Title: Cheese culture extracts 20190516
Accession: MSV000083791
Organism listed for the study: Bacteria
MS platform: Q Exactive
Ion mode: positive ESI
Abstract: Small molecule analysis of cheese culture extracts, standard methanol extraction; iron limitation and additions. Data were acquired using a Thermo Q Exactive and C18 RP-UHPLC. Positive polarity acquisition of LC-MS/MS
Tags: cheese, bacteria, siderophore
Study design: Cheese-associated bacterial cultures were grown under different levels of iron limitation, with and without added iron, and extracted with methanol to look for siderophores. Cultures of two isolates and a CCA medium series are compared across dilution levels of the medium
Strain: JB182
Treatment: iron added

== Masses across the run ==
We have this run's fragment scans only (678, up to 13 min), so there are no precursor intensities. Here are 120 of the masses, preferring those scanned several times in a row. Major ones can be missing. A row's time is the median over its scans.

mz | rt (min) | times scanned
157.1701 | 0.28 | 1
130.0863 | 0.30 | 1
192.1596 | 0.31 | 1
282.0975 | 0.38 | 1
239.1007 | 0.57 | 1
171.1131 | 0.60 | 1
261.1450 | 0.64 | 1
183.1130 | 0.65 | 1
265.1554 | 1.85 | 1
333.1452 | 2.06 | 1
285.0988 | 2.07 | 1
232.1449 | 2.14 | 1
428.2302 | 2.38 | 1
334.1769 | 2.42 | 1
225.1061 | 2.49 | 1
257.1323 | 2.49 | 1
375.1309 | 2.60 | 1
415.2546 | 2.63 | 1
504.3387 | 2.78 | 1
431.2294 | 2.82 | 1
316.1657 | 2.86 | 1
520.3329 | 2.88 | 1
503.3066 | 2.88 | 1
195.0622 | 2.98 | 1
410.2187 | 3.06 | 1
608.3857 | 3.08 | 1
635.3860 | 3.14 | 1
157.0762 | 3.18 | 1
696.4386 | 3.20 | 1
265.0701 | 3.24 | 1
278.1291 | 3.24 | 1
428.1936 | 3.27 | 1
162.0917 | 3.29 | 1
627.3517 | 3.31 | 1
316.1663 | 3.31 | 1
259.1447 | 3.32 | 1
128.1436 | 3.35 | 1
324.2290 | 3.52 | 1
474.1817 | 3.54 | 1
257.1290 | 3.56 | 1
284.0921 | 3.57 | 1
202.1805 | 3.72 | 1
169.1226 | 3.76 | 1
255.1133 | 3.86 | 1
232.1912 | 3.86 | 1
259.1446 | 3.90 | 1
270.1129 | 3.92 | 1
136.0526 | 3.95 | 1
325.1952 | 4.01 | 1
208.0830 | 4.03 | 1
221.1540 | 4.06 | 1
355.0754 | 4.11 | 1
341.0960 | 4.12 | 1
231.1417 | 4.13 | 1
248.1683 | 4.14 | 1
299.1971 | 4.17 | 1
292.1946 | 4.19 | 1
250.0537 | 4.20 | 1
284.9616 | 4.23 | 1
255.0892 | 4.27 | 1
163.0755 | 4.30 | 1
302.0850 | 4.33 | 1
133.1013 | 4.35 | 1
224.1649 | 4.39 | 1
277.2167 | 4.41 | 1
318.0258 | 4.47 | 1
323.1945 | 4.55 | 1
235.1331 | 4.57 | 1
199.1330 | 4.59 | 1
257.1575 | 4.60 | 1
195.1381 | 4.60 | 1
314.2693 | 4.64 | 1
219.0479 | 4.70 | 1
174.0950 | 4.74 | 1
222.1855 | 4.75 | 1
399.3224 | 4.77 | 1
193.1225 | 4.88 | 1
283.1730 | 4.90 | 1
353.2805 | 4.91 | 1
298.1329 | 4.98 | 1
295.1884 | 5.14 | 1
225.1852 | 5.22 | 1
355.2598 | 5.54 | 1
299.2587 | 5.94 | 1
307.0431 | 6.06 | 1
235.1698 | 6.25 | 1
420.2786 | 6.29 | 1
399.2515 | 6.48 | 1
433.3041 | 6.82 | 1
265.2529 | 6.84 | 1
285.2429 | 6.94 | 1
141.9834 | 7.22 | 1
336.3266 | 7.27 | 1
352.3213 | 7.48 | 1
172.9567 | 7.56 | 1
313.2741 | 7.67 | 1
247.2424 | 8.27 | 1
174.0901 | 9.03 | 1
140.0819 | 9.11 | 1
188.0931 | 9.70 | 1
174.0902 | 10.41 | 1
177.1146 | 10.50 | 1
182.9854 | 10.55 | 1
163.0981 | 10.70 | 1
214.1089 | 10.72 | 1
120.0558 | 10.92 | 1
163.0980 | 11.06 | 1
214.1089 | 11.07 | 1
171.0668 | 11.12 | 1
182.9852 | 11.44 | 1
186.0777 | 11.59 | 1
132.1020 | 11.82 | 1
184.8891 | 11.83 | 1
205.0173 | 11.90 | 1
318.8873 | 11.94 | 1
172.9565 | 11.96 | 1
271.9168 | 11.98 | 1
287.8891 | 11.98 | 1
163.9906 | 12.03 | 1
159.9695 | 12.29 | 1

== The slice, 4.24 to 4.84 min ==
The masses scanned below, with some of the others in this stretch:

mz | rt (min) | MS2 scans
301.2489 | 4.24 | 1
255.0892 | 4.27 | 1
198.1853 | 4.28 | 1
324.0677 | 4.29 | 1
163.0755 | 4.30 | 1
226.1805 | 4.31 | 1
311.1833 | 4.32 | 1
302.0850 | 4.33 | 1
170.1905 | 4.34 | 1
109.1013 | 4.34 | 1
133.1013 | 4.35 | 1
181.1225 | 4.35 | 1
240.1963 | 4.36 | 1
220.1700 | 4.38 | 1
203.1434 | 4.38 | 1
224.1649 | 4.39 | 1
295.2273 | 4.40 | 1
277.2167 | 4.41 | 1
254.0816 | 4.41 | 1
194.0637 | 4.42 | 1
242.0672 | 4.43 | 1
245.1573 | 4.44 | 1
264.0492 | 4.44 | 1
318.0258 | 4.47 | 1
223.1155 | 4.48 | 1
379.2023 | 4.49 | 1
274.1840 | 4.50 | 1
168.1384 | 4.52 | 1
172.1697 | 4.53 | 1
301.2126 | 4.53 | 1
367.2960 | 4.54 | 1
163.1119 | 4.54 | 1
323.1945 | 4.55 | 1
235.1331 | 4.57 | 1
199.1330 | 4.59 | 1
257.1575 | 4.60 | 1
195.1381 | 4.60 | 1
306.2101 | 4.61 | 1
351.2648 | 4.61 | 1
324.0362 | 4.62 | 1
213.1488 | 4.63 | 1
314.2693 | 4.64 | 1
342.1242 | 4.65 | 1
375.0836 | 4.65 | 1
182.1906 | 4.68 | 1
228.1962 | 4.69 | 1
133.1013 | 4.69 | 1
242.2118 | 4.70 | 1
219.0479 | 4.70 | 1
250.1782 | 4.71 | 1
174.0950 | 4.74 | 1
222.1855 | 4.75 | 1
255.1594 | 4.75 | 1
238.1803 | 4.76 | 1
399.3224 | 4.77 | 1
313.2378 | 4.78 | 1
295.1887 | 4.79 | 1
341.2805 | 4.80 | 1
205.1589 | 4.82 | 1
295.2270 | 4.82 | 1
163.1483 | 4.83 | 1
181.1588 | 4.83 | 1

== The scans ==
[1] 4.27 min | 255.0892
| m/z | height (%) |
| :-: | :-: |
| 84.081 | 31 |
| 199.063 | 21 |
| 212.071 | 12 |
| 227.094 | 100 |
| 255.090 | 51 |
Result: Losses from the precursor: CO to 227.094. Fragments with one fitting formula: 84.081 C5H10N+. Often a marker: 84.081 (lysine or pipecolate immonium); isomers are possible. Formula candidates: C12H16ClN2O2+, score 0.33. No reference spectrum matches.

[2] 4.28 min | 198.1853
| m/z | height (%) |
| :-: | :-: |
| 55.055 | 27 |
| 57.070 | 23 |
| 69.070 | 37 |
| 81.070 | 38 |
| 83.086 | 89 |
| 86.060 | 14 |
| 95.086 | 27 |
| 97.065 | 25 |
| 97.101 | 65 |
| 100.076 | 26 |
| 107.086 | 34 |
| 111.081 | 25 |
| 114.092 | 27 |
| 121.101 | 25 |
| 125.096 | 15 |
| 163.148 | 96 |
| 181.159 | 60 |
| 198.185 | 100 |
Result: Ion formula C12H24NO+; adduct and structure open.
Peak formulas, by exact mass: 55.055 C4H7+ | 57.070 C4H9+ | 69.070 C5H9+ | 81.070 C6H9+ | 83.086 C6H11+ | 86.060 C4H8NO+ | 95.086 C7H11+ | 97.065 C6H9O+ | 97.101 C7H13+ | 100.076 C5H10NO+ | 107.086 C8H11+ | 111.081 C7H11O+ | 114.092 C6H12NO+ | 121.101 C9H13+ | 125.096 C8H13O+ | 163.148 C12H19+ | 181.159 C12H21O+ | 198.185 C12H24NO+ (precursor)

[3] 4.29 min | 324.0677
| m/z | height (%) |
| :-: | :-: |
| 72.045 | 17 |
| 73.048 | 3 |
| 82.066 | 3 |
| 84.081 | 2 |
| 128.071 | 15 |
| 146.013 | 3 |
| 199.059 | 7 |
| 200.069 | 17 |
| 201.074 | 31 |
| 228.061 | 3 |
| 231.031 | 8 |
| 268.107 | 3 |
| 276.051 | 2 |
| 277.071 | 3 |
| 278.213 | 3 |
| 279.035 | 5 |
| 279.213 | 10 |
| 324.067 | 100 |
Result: Fragments with one fitting formula: 128.071 C6H10NO2+, 84.081 C5H10N+, 82.066 C5H8N+, 72.045 C3H6NO+. No formula scored well. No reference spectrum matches.

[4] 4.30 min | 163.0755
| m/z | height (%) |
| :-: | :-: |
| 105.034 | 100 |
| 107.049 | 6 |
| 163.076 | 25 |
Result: Ion formula C10H11O2+; adduct and structure open.
Peak formulas, by exact mass: 105.034 C7H5O+ | 107.049 C7H7O+ | 163.076 C10H11O2+ (precursor)

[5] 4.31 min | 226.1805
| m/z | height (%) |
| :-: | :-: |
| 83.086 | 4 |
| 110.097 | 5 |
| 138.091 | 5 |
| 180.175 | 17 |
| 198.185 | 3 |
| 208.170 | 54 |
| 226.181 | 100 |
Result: Likely formula C13H23NO2 ([M+H]+, ion C13H24NO2+).
Peak formulas, by exact mass: 83.086 C6H11+ | 110.097 C7H12N+ | 138.091 C8H12NO+ | 180.175 C12H22N+ | 198.185 C12H24NO+ | 208.170 C13H22NO+ | 226.181 C13H24NO2+ (precursor)

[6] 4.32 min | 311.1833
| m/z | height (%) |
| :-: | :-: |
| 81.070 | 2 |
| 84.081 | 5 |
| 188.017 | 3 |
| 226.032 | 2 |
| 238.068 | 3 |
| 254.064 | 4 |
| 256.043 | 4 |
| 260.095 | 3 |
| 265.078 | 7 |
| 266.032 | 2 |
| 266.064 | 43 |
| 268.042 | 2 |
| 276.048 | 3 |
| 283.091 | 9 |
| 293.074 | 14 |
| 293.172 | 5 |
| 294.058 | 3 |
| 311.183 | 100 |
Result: Losses from the precursor: H2O to 293.172. Fragments with one fitting formula: 84.081 C5H10N+. No formula scored well. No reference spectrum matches.

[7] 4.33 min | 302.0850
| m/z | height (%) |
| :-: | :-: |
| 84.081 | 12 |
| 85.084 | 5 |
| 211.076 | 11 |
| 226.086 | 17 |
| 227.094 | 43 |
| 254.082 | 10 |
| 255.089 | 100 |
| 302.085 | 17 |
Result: C16H16NO3S+ fits the precursor's mass; [M+H]+ of C16H15NO3S. Structure not assigned.
Peak formulas, by exact mass: 84.081 C5H10N+ | 211.076 C14H11O2+ | 226.086 C14H12NO2+ | 227.094 C14H13NO2+• | 254.082 C15H12NO3+ | 255.089 C15H13NO3+• | 302.085 C16H16NO3S+ (precursor)

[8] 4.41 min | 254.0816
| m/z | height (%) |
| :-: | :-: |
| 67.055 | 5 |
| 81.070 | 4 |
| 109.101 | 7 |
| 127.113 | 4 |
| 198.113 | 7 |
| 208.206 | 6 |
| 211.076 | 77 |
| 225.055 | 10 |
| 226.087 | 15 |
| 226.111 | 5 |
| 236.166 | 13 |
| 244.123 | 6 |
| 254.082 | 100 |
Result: Ion formula probably C15H12NO3+.
Peak formulas, by exact mass: 67.055 C5H7+ | 211.076 C14H11O2+ | 225.055 C14H9O3+ | 226.087 C14H12NO2+ | 254.082 C15H12NO3+ (precursor)

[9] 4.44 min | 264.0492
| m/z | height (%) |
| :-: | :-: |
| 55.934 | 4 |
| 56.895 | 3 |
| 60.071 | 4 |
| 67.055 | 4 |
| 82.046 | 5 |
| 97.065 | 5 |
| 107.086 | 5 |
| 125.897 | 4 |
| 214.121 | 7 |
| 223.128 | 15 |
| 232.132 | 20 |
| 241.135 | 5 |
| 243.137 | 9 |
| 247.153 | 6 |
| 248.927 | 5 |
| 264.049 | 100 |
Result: Ion formula C11H15NNaOS2+; adduct and structure open. This ion alone may not settle the call.

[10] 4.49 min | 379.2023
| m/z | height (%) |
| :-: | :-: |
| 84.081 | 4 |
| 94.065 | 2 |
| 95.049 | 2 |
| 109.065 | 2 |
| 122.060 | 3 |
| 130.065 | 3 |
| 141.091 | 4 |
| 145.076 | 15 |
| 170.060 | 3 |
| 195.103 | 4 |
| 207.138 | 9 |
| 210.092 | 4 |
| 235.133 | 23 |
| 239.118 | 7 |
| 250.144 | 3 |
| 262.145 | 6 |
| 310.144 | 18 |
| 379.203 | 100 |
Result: Ion formula probably C23H27N2O3+.
Peak formulas, by exact mass: 84.081 C5H10N+ | 94.065 C6H8N+ | 95.049 C6H7O+ | 109.065 C7H9O+ | 122.060 C7H8NO+ | 130.065 C9H8N+ | 141.091 C8H13O2+ | 145.076 C9H9N2+ | 170.060 C11H8NO+ | 195.103 C11H15O3+ | 207.138 C13H19O2+ | 210.092 C14H12NO+ | 235.133 C14H19O3+ | 239.118 C15H15N2O+ | 250.144 C14H20NO3+ | 262.145 C15H20NO3+ | 310.144 C19H20NO3+ | 379.203 C23H27N2O3+ (precursor)

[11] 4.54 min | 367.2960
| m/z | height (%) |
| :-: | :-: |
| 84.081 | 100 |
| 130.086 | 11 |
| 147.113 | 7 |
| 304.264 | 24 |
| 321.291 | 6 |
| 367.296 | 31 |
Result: Likely formula C21H38N2O3 ([M+H]+, ion C21H39N2O3+).
Peak formulas, by exact mass: 84.081 C5H10N+ | 130.086 C6H12NO2+ | 147.113 C6H15N2O2+ | 304.264 C20H34NO+ | 321.291 C20H37N2O+ | 367.296 C21H39N2O3+ (precursor)

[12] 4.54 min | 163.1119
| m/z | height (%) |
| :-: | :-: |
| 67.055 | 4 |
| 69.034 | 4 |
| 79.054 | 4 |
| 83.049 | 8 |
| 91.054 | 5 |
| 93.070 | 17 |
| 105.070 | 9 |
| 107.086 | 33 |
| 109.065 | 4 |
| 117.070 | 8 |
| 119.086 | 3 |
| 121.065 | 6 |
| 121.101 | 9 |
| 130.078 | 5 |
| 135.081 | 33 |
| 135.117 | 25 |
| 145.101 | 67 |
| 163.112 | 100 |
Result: Ion formula C11H15O+; adduct and structure open.
Peak formulas, by exact mass: 67.055 C5H7+ | 69.034 C4H5O+ | 79.054 C6H7+ | 83.049 C5H7O+ | 91.054 C7H7+ | 93.070 C7H9+ | 105.070 C8H9+ | 107.086 C8H11+ | 109.065 C7H9O+ | 117.070 C9H9+ | 119.086 C9H11+ | 121.065 C8H9O+ | 121.101 C9H13+ | 135.081 C9H11O+ | 135.117 C10H15+ | 145.101 C11H13+ | 163.112 C11H15O+ (precursor)

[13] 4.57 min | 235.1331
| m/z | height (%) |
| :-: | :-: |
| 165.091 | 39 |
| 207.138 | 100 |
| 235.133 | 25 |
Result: Ion formula C14H19O3+; adduct and structure open.
Peak formulas, by exact mass: 165.091 C10H13O2+ | 207.138 C13H19O2+ | 235.133 C14H19O3+ (precursor)

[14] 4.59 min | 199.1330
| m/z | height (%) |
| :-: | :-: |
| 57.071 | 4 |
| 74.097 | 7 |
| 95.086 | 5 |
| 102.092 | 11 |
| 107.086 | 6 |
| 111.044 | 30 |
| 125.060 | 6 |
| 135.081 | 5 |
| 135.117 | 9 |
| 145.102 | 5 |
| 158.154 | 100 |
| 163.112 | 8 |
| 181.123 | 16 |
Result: Likely formula C11H18O3 ([M+H]+, ion C11H19O3+). Much of the strong signal is not assigned to this ion.

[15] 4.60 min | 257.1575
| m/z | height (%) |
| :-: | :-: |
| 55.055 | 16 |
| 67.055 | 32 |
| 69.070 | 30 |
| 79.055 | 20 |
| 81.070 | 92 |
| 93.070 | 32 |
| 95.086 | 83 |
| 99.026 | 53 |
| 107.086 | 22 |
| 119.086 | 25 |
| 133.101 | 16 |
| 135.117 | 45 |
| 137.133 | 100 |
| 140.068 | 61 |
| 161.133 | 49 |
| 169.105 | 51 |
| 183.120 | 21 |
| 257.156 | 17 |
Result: Fragments with one fitting formula: 137.133 C10H17+, 135.117 C10H15+, 107.086 C8H11+, 95.086 C7H11+, 93.070 C7H9+, 81.070 C6H9+, 79.055 C6H7+, 69.070 C5H9+, 67.055 C5H7+, 55.055 C4H7+. No formula scored well. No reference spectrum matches.

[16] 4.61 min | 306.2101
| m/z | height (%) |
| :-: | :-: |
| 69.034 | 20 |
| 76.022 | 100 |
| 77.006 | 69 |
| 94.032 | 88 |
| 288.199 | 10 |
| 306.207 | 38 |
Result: Formula C15H31NO3S ([M+H]+), rings plus double bonds: 1. No structure assigned.
Peak formulas, by exact mass: 69.034 C4H5O+ | 76.022 C2H6NS+ | 77.006 C2H5OS+ | 94.032 C2H8NOS+ | 288.199 C15H30NO2S+ | 306.207 C15H32NO3S+ (precursor)

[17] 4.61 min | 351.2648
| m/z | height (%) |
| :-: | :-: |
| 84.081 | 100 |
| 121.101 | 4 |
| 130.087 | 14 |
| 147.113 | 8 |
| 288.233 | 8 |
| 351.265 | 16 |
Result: Likely formula C20H34N2O3 ([M+H]+, ion C20H35N2O3+). Class: Fatty Acyls.
Peak formulas, by exact mass: 84.081 C5H10N+ | 121.101 C9H13+ | 130.087 C6H12NO2+ | 147.113 C6H15N2O2+ | 288.233 C19H30NO+ | 351.265 C20H35N2O3+ (precursor)

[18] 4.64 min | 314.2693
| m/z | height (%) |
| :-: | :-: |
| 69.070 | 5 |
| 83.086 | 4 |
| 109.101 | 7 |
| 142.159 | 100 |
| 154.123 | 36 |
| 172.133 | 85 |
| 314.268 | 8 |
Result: Ion formula C18H36NO3+; adduct and structure open.
Peak formulas, by exact mass: 69.070 C5H9+ | 83.086 C6H11+ | 109.101 C8H13+ | 142.159 C9H20N+ | 154.123 C9H16NO+ | 172.133 C9H18NO2+ | 314.268 C18H36NO3+ (precursor)

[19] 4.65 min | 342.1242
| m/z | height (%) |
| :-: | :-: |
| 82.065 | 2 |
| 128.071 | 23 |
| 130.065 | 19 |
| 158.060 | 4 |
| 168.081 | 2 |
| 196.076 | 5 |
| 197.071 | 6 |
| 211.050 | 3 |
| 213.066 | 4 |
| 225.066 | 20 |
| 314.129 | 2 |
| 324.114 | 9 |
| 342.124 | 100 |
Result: Likely formula C21H15N3O2 ([M+H]+, ion C21H16N3O2+).
Peak formulas, by exact mass: 82.065 C5H8N+ | 130.065 C9H8N+ | 158.060 C10H8NO+ | 168.081 C12H10N+ | 196.076 C13H10NO+ | 197.071 C12H9N2O+ | 211.050 C12H7N2O2+ | 213.066 C12H9N2O2+ | 225.066 C13H9N2O2+ | 314.129 C20H16N3O+ | 324.114 C21H14N3O+ | 342.124 C21H16N3O2+ (precursor)

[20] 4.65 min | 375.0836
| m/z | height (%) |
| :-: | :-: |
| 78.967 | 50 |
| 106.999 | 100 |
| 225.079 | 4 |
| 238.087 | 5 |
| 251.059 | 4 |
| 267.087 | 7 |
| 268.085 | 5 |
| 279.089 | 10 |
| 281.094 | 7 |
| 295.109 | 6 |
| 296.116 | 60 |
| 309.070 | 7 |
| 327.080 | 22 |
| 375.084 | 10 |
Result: Losses from the precursor: CH4S to 327.080. Formula candidates: C18H19N2O3S2+, score 0.77. Top candidate: [M+H]+ of C18H18N2O3S2. Under C18H19N2O3S2+: assigned ions: 327.080 C17H15N2O3S+, 309.070 C17H13N2O2S+, 295.109 C17H15N2O3+, 281.094 C16H13N2O3+, 238.087 C15H12NO2+, 106.999 C3H7S2+, 78.967 CH3S2+. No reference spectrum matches.

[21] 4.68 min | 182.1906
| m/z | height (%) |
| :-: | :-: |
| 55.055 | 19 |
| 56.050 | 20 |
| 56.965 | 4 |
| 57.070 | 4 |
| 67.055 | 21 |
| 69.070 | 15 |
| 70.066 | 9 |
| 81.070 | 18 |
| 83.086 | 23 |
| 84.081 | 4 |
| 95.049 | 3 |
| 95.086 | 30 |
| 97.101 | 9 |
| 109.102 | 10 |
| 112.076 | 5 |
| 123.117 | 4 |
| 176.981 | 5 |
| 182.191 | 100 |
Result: Ion formula C12H24N+; adduct and structure open.
Peak formulas, by exact mass: 55.055 C4H7+ | 56.050 C3H6N+ | 57.070 C4H9+ | 67.055 C5H7+ | 69.070 C5H9+ | 70.066 C4H8N+ | 81.070 C6H9+ | 83.086 C6H11+ | 84.081 C5H10N+ | 95.086 C7H11+ | 97.101 C7H13+ | 109.102 C8H13+ | 123.117 C9H15+ | 182.191 C12H24N+ (precursor)

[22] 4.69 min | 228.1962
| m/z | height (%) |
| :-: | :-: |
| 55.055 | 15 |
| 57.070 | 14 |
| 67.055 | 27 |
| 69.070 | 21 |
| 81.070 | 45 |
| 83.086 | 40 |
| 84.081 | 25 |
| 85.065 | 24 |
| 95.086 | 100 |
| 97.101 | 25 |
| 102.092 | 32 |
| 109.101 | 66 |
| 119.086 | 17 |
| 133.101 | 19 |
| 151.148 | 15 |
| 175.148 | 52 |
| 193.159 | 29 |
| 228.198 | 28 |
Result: Ion formula C13H26NO2+; adduct and structure open.
Peak formulas, by exact mass: 55.055 C4H7+ | 57.070 C4H9+ | 67.055 C5H7+ | 69.070 C5H9+ | 81.070 C6H9+ | 83.086 C6H11+ | 84.081 C5H10N+ | 85.065 C5H9O+ | 95.086 C7H11+ | 97.101 C7H13+ | 102.092 C5H12NO+ | 109.101 C8H13+ | 119.086 C9H11+ | 133.101 C10H13+ | 151.148 C11H19+ | 175.148 C13H19+ | 193.159 C13H21O+ | 228.198 C13H26NO2+ (precursor)

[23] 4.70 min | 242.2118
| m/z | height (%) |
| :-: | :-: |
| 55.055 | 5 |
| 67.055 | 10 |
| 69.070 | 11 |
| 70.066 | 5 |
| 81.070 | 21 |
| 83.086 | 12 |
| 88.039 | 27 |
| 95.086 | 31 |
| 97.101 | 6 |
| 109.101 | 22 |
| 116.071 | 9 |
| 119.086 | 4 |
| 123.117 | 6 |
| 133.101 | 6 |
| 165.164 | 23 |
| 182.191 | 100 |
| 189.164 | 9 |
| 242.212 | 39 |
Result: Likely formula C14H27NO2 ([M+H]+, ion C14H28NO2+).
Peak formulas, by exact mass: 55.055 C4H7+ | 67.055 C5H7+ | 69.070 C5H9+ | 70.066 C4H8N+ | 81.070 C6H9+ | 83.086 C6H11+ | 88.039 C3H6NO2+ | 95.086 C7H11+ | 97.101 C7H13+ | 109.101 C8H13+ | 116.071 C5H10NO2+ | 119.086 C9H11+ | 123.117 C9H15+ | 133.101 C10H13+ | 165.164 C12H21+ | 182.191 C12H24N+ | 189.164 C14H21+ | 242.212 C14H28NO2+ (precursor)

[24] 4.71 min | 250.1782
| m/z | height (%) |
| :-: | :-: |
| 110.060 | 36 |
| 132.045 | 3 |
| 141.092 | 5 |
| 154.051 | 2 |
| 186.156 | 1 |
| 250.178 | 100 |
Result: [M+Na]+ of C13H25NO2; a weak lead is 13-aminotridec-8-enoic acid, NCCCCC=CCCCCCCC(=O)O or something close to it. Class: Fatty Acyls. This ion alone may not settle the call.
Peak formulas, by exact mass: 110.060 C6H8NO+ | 141.092 C8H13O2+ | 250.178 C13H25NNaO2+ (precursor)

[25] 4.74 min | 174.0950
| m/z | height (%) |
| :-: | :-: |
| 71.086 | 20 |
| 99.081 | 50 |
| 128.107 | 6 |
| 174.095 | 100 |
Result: Ion formula C8H16NOS+; adduct and structure open.
Peak formulas, by exact mass: 71.086 C5H11+ | 99.081 C6H11O+ | 128.107 C7H14NO+ | 174.095 C8H16NOS+ (precursor)

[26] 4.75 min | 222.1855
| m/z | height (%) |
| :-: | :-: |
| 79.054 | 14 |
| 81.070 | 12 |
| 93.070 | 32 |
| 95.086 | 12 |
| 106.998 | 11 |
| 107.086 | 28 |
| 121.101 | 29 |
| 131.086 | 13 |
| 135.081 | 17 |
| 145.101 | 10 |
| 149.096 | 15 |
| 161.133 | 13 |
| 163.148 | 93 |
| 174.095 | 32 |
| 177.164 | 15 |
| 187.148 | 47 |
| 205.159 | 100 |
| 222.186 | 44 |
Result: Ion formula C14H24NO+; adduct and structure open.
Peak formulas, by exact mass: 79.054 C6H7+ | 81.070 C6H9+ | 93.070 C7H9+ | 95.086 C7H11+ | 107.086 C8H11+ | 121.101 C9H13+ | 135.081 C9H11O+ | 145.101 C11H13+ | 149.096 C10H13O+ | 161.133 C12H17+ | 163.148 C12H19+ | 177.164 C13H21+ | 187.148 C14H19+ | 205.159 C14H21O+ | 222.186 C14H24NO+ (precursor)

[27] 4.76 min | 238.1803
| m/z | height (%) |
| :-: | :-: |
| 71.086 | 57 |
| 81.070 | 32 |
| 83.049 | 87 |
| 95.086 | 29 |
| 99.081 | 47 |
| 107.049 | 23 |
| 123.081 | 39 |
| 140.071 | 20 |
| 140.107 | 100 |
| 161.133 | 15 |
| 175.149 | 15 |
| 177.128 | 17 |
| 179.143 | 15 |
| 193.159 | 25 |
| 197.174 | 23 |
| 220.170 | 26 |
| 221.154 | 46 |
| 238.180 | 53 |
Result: Likely formula C14H23NO2 ([M+H]+, ion C14H24NO2+).
Peak formulas, by exact mass: 71.086 C5H11+ | 81.070 C6H9+ | 83.049 C5H7O+ | 95.086 C7H11+ | 99.081 C6H11O+ | 107.049 C7H7O+ | 123.081 C8H11O+ | 140.071 C7H10NO2+ | 140.107 C8H14NO+ | 161.133 C12H17+ | 175.149 C13H19+ | 177.128 C12H17O+ | 179.143 C12H19O+ | 193.159 C13H21O+ | 220.170 C14H22NO+ | 221.154 C14H21O2+ | 238.180 C14H24NO2+ (precursor)

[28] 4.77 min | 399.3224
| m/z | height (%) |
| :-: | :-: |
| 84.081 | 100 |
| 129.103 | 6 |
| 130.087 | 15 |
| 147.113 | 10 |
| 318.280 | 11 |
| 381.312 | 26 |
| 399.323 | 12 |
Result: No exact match. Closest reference: Lys-C12:0, CCCCCCCCCCCC(=O)NC(CCCCN)C(=O)O ([M+H]+ 329.2799), shifted by +70.0419 (+C4H6O). 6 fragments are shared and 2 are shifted. That gives C22H42N2O4 ([M+H]+). The formula is firmer than the structure.
Peak formulas, by exact mass: 84.081 C5H10N+ | 129.103 C6H13N2O+ | 130.087 C6H12NO2+ | 147.113 C6H15N2O2+ | 381.312 C22H41N2O3+ | 399.323 C22H43N2O4+ (precursor)

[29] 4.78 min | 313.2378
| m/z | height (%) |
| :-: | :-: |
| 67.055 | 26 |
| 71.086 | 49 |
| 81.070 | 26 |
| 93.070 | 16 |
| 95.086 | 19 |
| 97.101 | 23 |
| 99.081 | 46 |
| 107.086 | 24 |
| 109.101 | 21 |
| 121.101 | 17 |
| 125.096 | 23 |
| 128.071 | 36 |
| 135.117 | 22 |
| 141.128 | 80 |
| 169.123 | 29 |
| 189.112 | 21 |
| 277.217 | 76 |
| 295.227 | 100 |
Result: Ion formula C18H33O4+; adduct and structure open.
Peak formulas, by exact mass: 67.055 C5H7+ | 71.086 C5H11+ | 81.070 C6H9+ | 93.070 C7H9+ | 95.086 C7H11+ | 97.101 C7H13+ | 99.081 C6H11O+ | 107.086 C8H11+ | 109.101 C8H13+ | 121.101 C9H13+ | 125.096 C8H13O+ | 135.117 C10H15+ | 141.128 C9H17O+ | 169.123 C10H17O2+ | 189.112 C9H17O4+ | 277.217 C18H29O2+ | 295.227 C18H31O3+

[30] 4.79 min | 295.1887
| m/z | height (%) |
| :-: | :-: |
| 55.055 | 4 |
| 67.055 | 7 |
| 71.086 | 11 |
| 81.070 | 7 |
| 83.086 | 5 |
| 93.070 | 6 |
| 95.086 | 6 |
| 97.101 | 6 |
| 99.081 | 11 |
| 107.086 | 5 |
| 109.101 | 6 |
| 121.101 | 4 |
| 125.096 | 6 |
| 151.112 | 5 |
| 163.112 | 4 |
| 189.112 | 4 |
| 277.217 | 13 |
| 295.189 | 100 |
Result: Fragments with one fitting formula: 151.112 C10H15O+, 125.096 C8H13O+, 121.101 C9H13+, 109.101 C8H13+, 107.086 C8H11+, 99.081 C6H11O+, 97.101 C7H13+, 95.086 C7H11+, 93.070 C7H9+, 83.086 C6H11+, 81.070 C6H9+, 71.086 C5H11+, 67.055 C5H7+, 55.055 C4H7+. No formula scored well. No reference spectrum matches.

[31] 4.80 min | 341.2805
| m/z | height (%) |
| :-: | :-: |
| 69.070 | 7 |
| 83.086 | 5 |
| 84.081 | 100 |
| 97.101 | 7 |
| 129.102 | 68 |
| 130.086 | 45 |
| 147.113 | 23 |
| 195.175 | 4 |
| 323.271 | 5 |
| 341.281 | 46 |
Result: Likely formula C19H36N2O3 ([M+H]+, ion C19H37N2O3+).
Peak formulas, by exact mass: 69.070 C5H9+ | 83.086 C6H11+ | 84.081 C5H10N+ | 97.101 C7H13+ | 129.102 C6H13N2O+ | 130.086 C6H12NO2+ | 147.113 C6H15N2O2+ | 195.175 C13H23O+ | 341.281 C19H37N2O3+ (precursor)

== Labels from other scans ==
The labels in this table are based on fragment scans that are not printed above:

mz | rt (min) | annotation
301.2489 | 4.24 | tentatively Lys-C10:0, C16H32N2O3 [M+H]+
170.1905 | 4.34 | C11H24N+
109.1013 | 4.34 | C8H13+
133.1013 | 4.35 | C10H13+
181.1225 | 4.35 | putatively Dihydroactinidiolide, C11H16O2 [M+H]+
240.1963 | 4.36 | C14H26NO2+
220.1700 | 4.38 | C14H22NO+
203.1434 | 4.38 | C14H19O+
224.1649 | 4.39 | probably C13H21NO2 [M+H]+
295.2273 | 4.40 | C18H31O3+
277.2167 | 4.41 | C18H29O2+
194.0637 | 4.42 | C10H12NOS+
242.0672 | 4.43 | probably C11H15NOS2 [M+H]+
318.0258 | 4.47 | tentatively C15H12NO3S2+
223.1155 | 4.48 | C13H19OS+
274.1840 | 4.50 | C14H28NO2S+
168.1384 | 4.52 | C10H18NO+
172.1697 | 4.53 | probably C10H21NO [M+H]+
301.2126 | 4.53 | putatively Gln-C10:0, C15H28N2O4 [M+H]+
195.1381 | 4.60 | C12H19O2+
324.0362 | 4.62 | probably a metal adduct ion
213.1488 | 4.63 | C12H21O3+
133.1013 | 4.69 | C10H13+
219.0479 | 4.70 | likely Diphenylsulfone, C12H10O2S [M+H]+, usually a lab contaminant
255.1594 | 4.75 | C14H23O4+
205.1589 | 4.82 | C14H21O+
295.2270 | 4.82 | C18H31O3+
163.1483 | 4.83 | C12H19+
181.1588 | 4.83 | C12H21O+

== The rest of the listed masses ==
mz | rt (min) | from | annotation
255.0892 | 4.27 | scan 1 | no label
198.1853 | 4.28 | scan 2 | C12H24NO+
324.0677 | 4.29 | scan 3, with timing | probably [M+Na]+ of the molecule that gives 302.0850 (C16H15NO3S)
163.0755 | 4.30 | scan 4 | C10H11O2+
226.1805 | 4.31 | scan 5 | probably C13H23NO2 [M+H]+
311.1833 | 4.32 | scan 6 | no label
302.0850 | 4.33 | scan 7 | probably C16H15NO3S [M+H]+
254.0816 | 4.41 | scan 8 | tentatively C15H12NO3+
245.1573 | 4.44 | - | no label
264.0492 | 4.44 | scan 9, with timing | probably [M+Na]+ of the molecule that gives 242.0672 (C11H15NOS2)
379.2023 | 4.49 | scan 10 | tentatively C23H27N2O3+
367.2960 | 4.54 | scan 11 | probably C21H38N2O3 [M+H]+
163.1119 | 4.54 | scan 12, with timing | probably [M+H-2H2O]+ of the molecule that gives 199.1330 (C11H18O3)
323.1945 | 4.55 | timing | probably [M+Na]+ of the molecule that gives 301.2126 (putatively Gln-C10:0)
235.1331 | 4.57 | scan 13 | C14H19O3+
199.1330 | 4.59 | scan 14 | probably C11H18O3 [M+H]+ (the spectrum may be mixed)
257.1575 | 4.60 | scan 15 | no label
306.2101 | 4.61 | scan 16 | probably C15H31NO3S [M+H]+
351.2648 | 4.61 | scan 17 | probably C20H34N2O3 [M+H]+
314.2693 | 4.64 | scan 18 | C18H36NO3+
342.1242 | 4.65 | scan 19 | probably C21H15N3O2 [M+H]+
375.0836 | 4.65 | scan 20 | no label
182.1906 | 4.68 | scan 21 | C12H24N+
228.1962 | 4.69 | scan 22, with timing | probably [M+H]+ of the molecule that gives 250.1782 (tentatively 13-aminotridec-8-enoic acid or an isomer)
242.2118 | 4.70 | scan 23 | probably C14H27NO2 [M+H]+
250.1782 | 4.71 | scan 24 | tentatively 13-aminotridec-8-enoic acid or an isomer, C13H25NO2 [M+Na]+
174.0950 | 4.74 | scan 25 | C8H16NOS+
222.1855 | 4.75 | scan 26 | C14H24NO+
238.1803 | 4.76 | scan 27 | probably C14H23NO2 [M+H]+
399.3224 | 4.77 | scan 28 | probably C22H42N2O4 [M+H]+
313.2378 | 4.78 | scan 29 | C18H33O4+
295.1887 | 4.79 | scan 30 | no label
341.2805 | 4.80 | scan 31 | probably C19H36N2O3 [M+H]+

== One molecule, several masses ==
- At 4.33 min, 2 masses probably come from one molecule, C16H15NO3S: 302.0850 [M+H]+ and 324.0677 [M+Na]+.
- At 4.43 min, 2 masses probably come from one molecule, C11H15NOS2: 242.0672 [M+H]+ and 264.0492 [M+Na]+.
- At 4.53 min, 2 masses probably come from one molecule, putatively Gln-C10:0 (C15H28N2O4): 301.2126 [M+H]+ and 323.1945 [M+Na]+.
- At 4.59 min, 2 masses probably come from one molecule, C11H18O3: 199.1330 [M+H]+ and 163.1119 [M+H-2H2O]+.
- At 4.71 min, 2 masses probably come from one molecule, tentatively 13-aminotridec-8-enoic acid or an isomer (C13H25NO2): 250.1782 [M+Na]+ and 228.1962 [M+H]+.